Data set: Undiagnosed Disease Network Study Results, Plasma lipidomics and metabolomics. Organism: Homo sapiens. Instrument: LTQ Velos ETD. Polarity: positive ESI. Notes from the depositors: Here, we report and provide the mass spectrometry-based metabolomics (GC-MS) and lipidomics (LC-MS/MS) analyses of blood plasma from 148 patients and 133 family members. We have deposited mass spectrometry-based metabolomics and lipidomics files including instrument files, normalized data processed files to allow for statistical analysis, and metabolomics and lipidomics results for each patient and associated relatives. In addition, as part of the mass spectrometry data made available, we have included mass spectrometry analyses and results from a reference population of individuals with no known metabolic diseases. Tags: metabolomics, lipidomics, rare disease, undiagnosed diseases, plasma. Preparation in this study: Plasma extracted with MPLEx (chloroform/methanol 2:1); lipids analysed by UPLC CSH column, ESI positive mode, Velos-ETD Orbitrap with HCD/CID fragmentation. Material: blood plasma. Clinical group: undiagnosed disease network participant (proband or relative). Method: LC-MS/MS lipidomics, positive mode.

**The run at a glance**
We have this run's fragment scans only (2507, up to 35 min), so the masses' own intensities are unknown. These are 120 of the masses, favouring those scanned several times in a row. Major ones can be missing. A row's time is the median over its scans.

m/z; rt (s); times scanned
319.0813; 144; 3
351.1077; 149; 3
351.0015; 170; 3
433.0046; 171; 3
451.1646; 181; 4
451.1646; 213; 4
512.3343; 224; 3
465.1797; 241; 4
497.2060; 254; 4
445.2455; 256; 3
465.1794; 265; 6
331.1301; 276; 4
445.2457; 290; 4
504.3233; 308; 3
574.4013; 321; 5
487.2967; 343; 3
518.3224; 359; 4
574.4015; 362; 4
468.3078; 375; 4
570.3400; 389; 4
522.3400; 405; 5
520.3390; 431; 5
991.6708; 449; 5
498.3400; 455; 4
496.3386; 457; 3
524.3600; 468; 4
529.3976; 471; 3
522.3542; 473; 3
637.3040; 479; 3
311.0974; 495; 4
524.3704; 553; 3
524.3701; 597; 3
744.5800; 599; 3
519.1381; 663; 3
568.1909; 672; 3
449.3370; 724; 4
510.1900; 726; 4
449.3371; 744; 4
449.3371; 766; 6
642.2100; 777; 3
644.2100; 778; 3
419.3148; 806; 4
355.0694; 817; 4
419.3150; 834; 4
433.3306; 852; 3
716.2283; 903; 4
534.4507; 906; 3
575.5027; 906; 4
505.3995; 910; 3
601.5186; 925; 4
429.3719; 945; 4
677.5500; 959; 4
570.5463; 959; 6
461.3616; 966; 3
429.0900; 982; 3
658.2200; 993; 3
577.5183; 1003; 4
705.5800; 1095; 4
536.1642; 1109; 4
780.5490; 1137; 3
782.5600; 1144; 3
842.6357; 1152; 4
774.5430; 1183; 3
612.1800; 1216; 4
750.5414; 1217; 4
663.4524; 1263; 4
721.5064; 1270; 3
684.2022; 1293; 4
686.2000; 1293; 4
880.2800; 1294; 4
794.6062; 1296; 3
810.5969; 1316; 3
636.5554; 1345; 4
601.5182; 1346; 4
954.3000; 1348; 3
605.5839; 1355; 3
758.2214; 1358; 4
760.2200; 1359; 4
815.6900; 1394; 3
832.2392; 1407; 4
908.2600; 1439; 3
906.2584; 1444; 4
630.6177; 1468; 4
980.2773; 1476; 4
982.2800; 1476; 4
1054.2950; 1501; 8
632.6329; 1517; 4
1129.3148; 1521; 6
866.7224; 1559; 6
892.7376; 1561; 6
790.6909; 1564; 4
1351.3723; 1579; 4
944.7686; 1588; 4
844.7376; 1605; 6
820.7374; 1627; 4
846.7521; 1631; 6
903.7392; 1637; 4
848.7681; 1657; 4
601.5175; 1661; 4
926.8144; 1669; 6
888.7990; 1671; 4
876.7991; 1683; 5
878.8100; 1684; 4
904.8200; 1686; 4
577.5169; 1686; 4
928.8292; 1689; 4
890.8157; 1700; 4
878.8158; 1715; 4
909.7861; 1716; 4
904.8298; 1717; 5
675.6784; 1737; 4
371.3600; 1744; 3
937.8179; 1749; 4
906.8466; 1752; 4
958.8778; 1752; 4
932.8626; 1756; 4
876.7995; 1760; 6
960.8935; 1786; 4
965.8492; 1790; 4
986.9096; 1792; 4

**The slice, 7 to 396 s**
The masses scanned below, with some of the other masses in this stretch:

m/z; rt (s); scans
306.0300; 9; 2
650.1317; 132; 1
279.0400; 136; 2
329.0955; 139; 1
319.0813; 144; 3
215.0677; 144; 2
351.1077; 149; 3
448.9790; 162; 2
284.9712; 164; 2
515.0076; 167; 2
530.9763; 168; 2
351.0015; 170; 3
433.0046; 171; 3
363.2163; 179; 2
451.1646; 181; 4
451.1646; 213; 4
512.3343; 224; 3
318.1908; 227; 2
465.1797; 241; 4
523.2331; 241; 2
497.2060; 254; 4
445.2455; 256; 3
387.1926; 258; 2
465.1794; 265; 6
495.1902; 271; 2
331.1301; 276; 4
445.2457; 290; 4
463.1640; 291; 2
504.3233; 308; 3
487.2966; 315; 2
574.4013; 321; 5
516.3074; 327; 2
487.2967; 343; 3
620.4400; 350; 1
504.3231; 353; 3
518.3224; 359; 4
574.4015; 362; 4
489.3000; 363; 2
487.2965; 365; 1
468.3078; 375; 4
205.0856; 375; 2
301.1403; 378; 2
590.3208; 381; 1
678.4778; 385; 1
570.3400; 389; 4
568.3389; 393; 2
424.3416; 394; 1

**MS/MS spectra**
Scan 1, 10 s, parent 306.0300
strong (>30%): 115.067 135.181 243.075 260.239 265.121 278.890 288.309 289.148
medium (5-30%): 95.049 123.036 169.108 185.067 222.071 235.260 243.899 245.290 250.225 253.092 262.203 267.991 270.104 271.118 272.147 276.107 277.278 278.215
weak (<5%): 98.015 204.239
By mass alone: 95.049 C6H7O+. No formula scored well. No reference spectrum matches.

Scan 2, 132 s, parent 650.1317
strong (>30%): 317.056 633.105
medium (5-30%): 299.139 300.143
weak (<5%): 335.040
Mass differences fit NH3 to 633.105. Tentative formulas, best first: C26H32BrF3N3O8+ 0.20. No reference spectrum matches.

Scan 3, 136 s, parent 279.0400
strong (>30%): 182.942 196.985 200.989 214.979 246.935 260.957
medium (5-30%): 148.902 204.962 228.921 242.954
Reads as inorganic or metal-containing ion. (p = 0.65)

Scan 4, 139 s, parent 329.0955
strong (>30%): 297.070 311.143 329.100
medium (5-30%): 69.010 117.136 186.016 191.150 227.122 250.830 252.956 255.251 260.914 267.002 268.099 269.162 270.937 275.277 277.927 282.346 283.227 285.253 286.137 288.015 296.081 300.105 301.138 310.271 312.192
The ion is C11H18N2NaO8+. Another ion of the same compound would help confirm this. Much of the strong signal is not assigned to this ion.

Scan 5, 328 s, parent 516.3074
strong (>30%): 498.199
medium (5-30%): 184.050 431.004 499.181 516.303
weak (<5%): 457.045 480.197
The ion is C26H47NO7P+. A better scan would help confirm this. Much of the strong signal is not assigned to this ion.

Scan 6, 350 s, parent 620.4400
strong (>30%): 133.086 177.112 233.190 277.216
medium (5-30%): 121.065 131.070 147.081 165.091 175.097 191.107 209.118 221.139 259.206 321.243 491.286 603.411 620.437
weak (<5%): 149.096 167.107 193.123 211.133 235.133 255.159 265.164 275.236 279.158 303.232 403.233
By mass alone: 165.091 C10H13O2+, 133.086 C6H13O3+, 131.070 C6H11O3+, 121.065 C8H9O+. No formula scored well. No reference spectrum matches.

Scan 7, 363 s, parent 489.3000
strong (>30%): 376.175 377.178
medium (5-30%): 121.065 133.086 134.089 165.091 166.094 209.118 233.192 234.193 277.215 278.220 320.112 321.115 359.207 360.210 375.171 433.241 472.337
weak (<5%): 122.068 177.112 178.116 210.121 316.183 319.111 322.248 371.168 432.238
By mass alone: 133.086 C6H13O3+, 121.065 C8H9O+. No formula scored well. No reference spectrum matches.

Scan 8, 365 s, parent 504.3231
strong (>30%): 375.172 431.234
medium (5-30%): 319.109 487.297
Tentative composition C29H47NO4P+. (p = 0.59).
Assigned peaks:
- 487.297 C29H44O4P+ loss of NH3
- 431.234 C25H36O4P+ loss of C4H11N
- 375.172 C21H28O4P+
- 319.109 C17H20O4P+
Structure candidates for C29H43O4P [M+NH4]+, most likely first:
- 47% CC(C)(C)c1cc2c(c(C(C)(C)C)c1)OP(=O)(O)Oc1c(cc(C(C)(C)C)cc1C(C)(C)C)C2
- 53% something else

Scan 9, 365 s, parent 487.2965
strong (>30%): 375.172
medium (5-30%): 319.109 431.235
Tentatively CC(C)(C)c1cc2c(c(C(C)(C)C)c1)OP(=O)(O)Oc1c(cc(C(C)(C)C)cc1C(C)(C)C)C2 (C29H43O4P, [M+H]+). (p = 0.53). Likely class: Organic phosphoric acids and derivatives.
Assigned peaks:
- 431.235 C25H36O4P+ loss of C4H8
- 375.172 C21H28O4P+
- 319.109 C17H20O4P+
Structure candidates for C29H43O4P [M+H]+, most likely first:
- 53% CC(C)(C)c1cc2c(c(C(C)(C)C)c1)OP(=O)(O)Oc1c(cc(C(C)(C)C)cc1C(C)(C)C)C2
- 4% CC(C)(C)c1ccc2c(C(C)(C)C)c1Cc1c(C(C)(C)C)ccc(c1C(C)(C)C)OP(=O)(O)O2
- 4% COP1(=O)Oc2c(cc(C(C)(C)C)cc2C(C)(C)C)-c2cc(C(C)(C)C)cc(C(C)(C)C)c2O1
- 4% CC(C)(C)c1cc2c(c(C(C)(C)C)c1)Cc1c(cc(C(C)(C)C)cc1C(C)(C)C)OP(=O)(O)O2
- 35% something else

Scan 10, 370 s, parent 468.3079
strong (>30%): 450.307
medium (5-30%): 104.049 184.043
The ion is C22H47NO7P+. A better scan would help confirm this. Much of the strong signal is not assigned to this ion.

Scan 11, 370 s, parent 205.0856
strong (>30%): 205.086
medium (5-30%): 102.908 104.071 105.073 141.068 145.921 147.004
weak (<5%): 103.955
Tentative composition C12H13O3+. A better scan would help confirm this.

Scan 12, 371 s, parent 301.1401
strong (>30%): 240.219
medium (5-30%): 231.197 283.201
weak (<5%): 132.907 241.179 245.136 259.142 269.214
The ion is C16H22NaO4+. Another ion of the same compound would help confirm this.

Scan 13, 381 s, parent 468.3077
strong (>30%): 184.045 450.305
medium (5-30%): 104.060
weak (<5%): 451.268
The ion is C22H47NO7P+. A better scan would help confirm this. Much of the strong signal is not assigned to this ion.

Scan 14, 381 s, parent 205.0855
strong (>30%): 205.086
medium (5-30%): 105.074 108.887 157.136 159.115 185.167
Tentative composition C12H13O3+. A better scan would help confirm this.

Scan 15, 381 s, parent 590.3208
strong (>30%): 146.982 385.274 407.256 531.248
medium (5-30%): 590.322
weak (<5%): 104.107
Probably LPC 22:6, C30H50NO7P, as [M+Na]+. (p = 0.76).
Assigned peaks:
- 590.322 precursor
- 531.248 C27H41NaO7P+ loss of C3H9N
- 385.274 C25H37O3+
- 146.982 C2H5NaO4P+

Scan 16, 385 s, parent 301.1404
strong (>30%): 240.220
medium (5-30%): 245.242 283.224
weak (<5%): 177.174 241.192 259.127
The ion is C16H22NaO4+. Another ion of the same compound would help confirm this. Much of the strong signal is not assigned to this ion.

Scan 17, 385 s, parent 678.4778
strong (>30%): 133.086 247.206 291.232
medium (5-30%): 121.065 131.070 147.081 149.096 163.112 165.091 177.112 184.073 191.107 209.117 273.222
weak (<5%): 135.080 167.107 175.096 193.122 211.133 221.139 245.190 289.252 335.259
[M+NH4]+ of C35H64O11; a weak lead is CCCCCCCCCc1ccc(OCCOCCOCCOCCOCCOCCOCCOCCOCCOCCO)cc1 or something close to it. (p = 0.53). Likely class: Phenol ethers.
Assigned peaks:
- 335.259 C21H35O3+
- 291.232 C19H31O2+
- 273.222 C19H29O+
- 247.206 C17H27O+
- 209.117 C12H17O3+
- 193.122 C12H17O2+
- 191.107 C12H15O2+
- 177.112 C8H17O4+
- 175.096 C8H15O4+
- 165.091 C10H13O2+
- 163.112 C11H15O+
- 149.096 C10H13O+
- 147.081 C10H11O+
- 133.086 C6H13O3+
- 131.070 C6H11O3+
- 121.065 C8H9O+
Structure candidates for C35H64O11 [M+NH4]+, most likely first:
- 34% CCCCCCCCCc1ccc(OCCOCCOCCOCCOCCOCCOCCOCCOCCOCCO)cc1
- 6% CC(C)CC(C)CC(C)c1ccc(OCCOCCOCCOCCOCCOCCOCCOCCOCCOCCO)cc1
- 6% CCC(C)CCC(CC)c1ccc(OCCOCCOCCOCCOCCOCCOCCOCCOCCOCCO)cc1
- 4% CCCCCCC(C)(C)c1ccc(OCCOCCOCCOCCOCCOCCOCCOCCOCCOCCO)cc1
- 3% CC(C)CCCCCCc1ccc(OCCOCCOCCOCCOCCOCCOCCOCCOCCOCCO)cc1
- 47% something else

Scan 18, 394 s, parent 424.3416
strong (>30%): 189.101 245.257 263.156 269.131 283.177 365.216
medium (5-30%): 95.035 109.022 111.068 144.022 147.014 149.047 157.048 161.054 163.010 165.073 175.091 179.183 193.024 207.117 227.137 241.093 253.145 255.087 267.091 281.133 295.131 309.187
Tentative composition C25H46NO4+. A better scan would help confirm this.

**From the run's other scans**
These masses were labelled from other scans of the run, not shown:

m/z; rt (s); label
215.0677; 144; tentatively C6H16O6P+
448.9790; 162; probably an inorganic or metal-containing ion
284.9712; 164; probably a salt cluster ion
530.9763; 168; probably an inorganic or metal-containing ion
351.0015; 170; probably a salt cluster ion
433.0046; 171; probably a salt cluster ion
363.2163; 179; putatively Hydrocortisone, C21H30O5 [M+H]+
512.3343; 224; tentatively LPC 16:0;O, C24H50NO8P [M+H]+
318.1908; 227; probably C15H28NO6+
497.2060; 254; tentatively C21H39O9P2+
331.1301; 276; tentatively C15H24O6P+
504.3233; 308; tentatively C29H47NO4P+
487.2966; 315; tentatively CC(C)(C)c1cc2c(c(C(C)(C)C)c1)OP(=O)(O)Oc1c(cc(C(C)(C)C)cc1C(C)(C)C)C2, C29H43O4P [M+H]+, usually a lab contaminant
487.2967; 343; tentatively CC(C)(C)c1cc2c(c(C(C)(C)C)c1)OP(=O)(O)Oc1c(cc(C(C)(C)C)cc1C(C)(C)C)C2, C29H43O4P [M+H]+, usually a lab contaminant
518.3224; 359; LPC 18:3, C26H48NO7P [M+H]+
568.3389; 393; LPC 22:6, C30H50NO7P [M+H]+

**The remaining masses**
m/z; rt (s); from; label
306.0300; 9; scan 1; no label
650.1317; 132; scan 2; no label
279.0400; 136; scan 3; probably an inorganic or metal-containing ion
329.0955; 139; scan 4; probably C11H18N2NaO8+ (the spectrum may be mixed)
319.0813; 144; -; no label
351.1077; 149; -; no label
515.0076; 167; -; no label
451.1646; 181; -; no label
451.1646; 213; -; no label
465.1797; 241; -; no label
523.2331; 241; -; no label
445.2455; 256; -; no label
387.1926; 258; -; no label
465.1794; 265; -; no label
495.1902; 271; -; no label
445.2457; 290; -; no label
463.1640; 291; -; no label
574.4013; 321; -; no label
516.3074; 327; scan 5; probably C26H47NO7P+ (the spectrum may be mixed)
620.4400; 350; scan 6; no label
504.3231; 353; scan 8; tentatively C29H47NO4P+
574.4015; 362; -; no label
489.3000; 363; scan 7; no label
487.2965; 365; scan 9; tentatively CC(C)(C)c1cc2c(c(C(C)(C)C)c1)OP(=O)(O)Oc1c(cc(C(C)(C)C)cc1C(C)(C)C)C2, C29H43O4P [M+H]+, usually a lab contaminant
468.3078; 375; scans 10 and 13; probably C22H47NO7P+ (the spectrum may be mixed)
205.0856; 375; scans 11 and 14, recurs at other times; tentatively C12H13O3+ (perhaps background, or a peak's tail)
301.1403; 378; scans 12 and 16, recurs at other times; probably C16H22NaO4+ (perhaps background, or a peak's tail)
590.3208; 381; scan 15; likely LPC 22:6, C30H50NO7P [M+Na]+
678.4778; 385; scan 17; tentatively CCCCCCCCCc1ccc(OCCOCCOCCOCCOCCOCCOCCOCCOCCOCCO)cc1 or an isomer, C35H64O11 [M+NH4]+, usually a lab contaminant
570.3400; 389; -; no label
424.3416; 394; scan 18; tentatively C25H46NO4+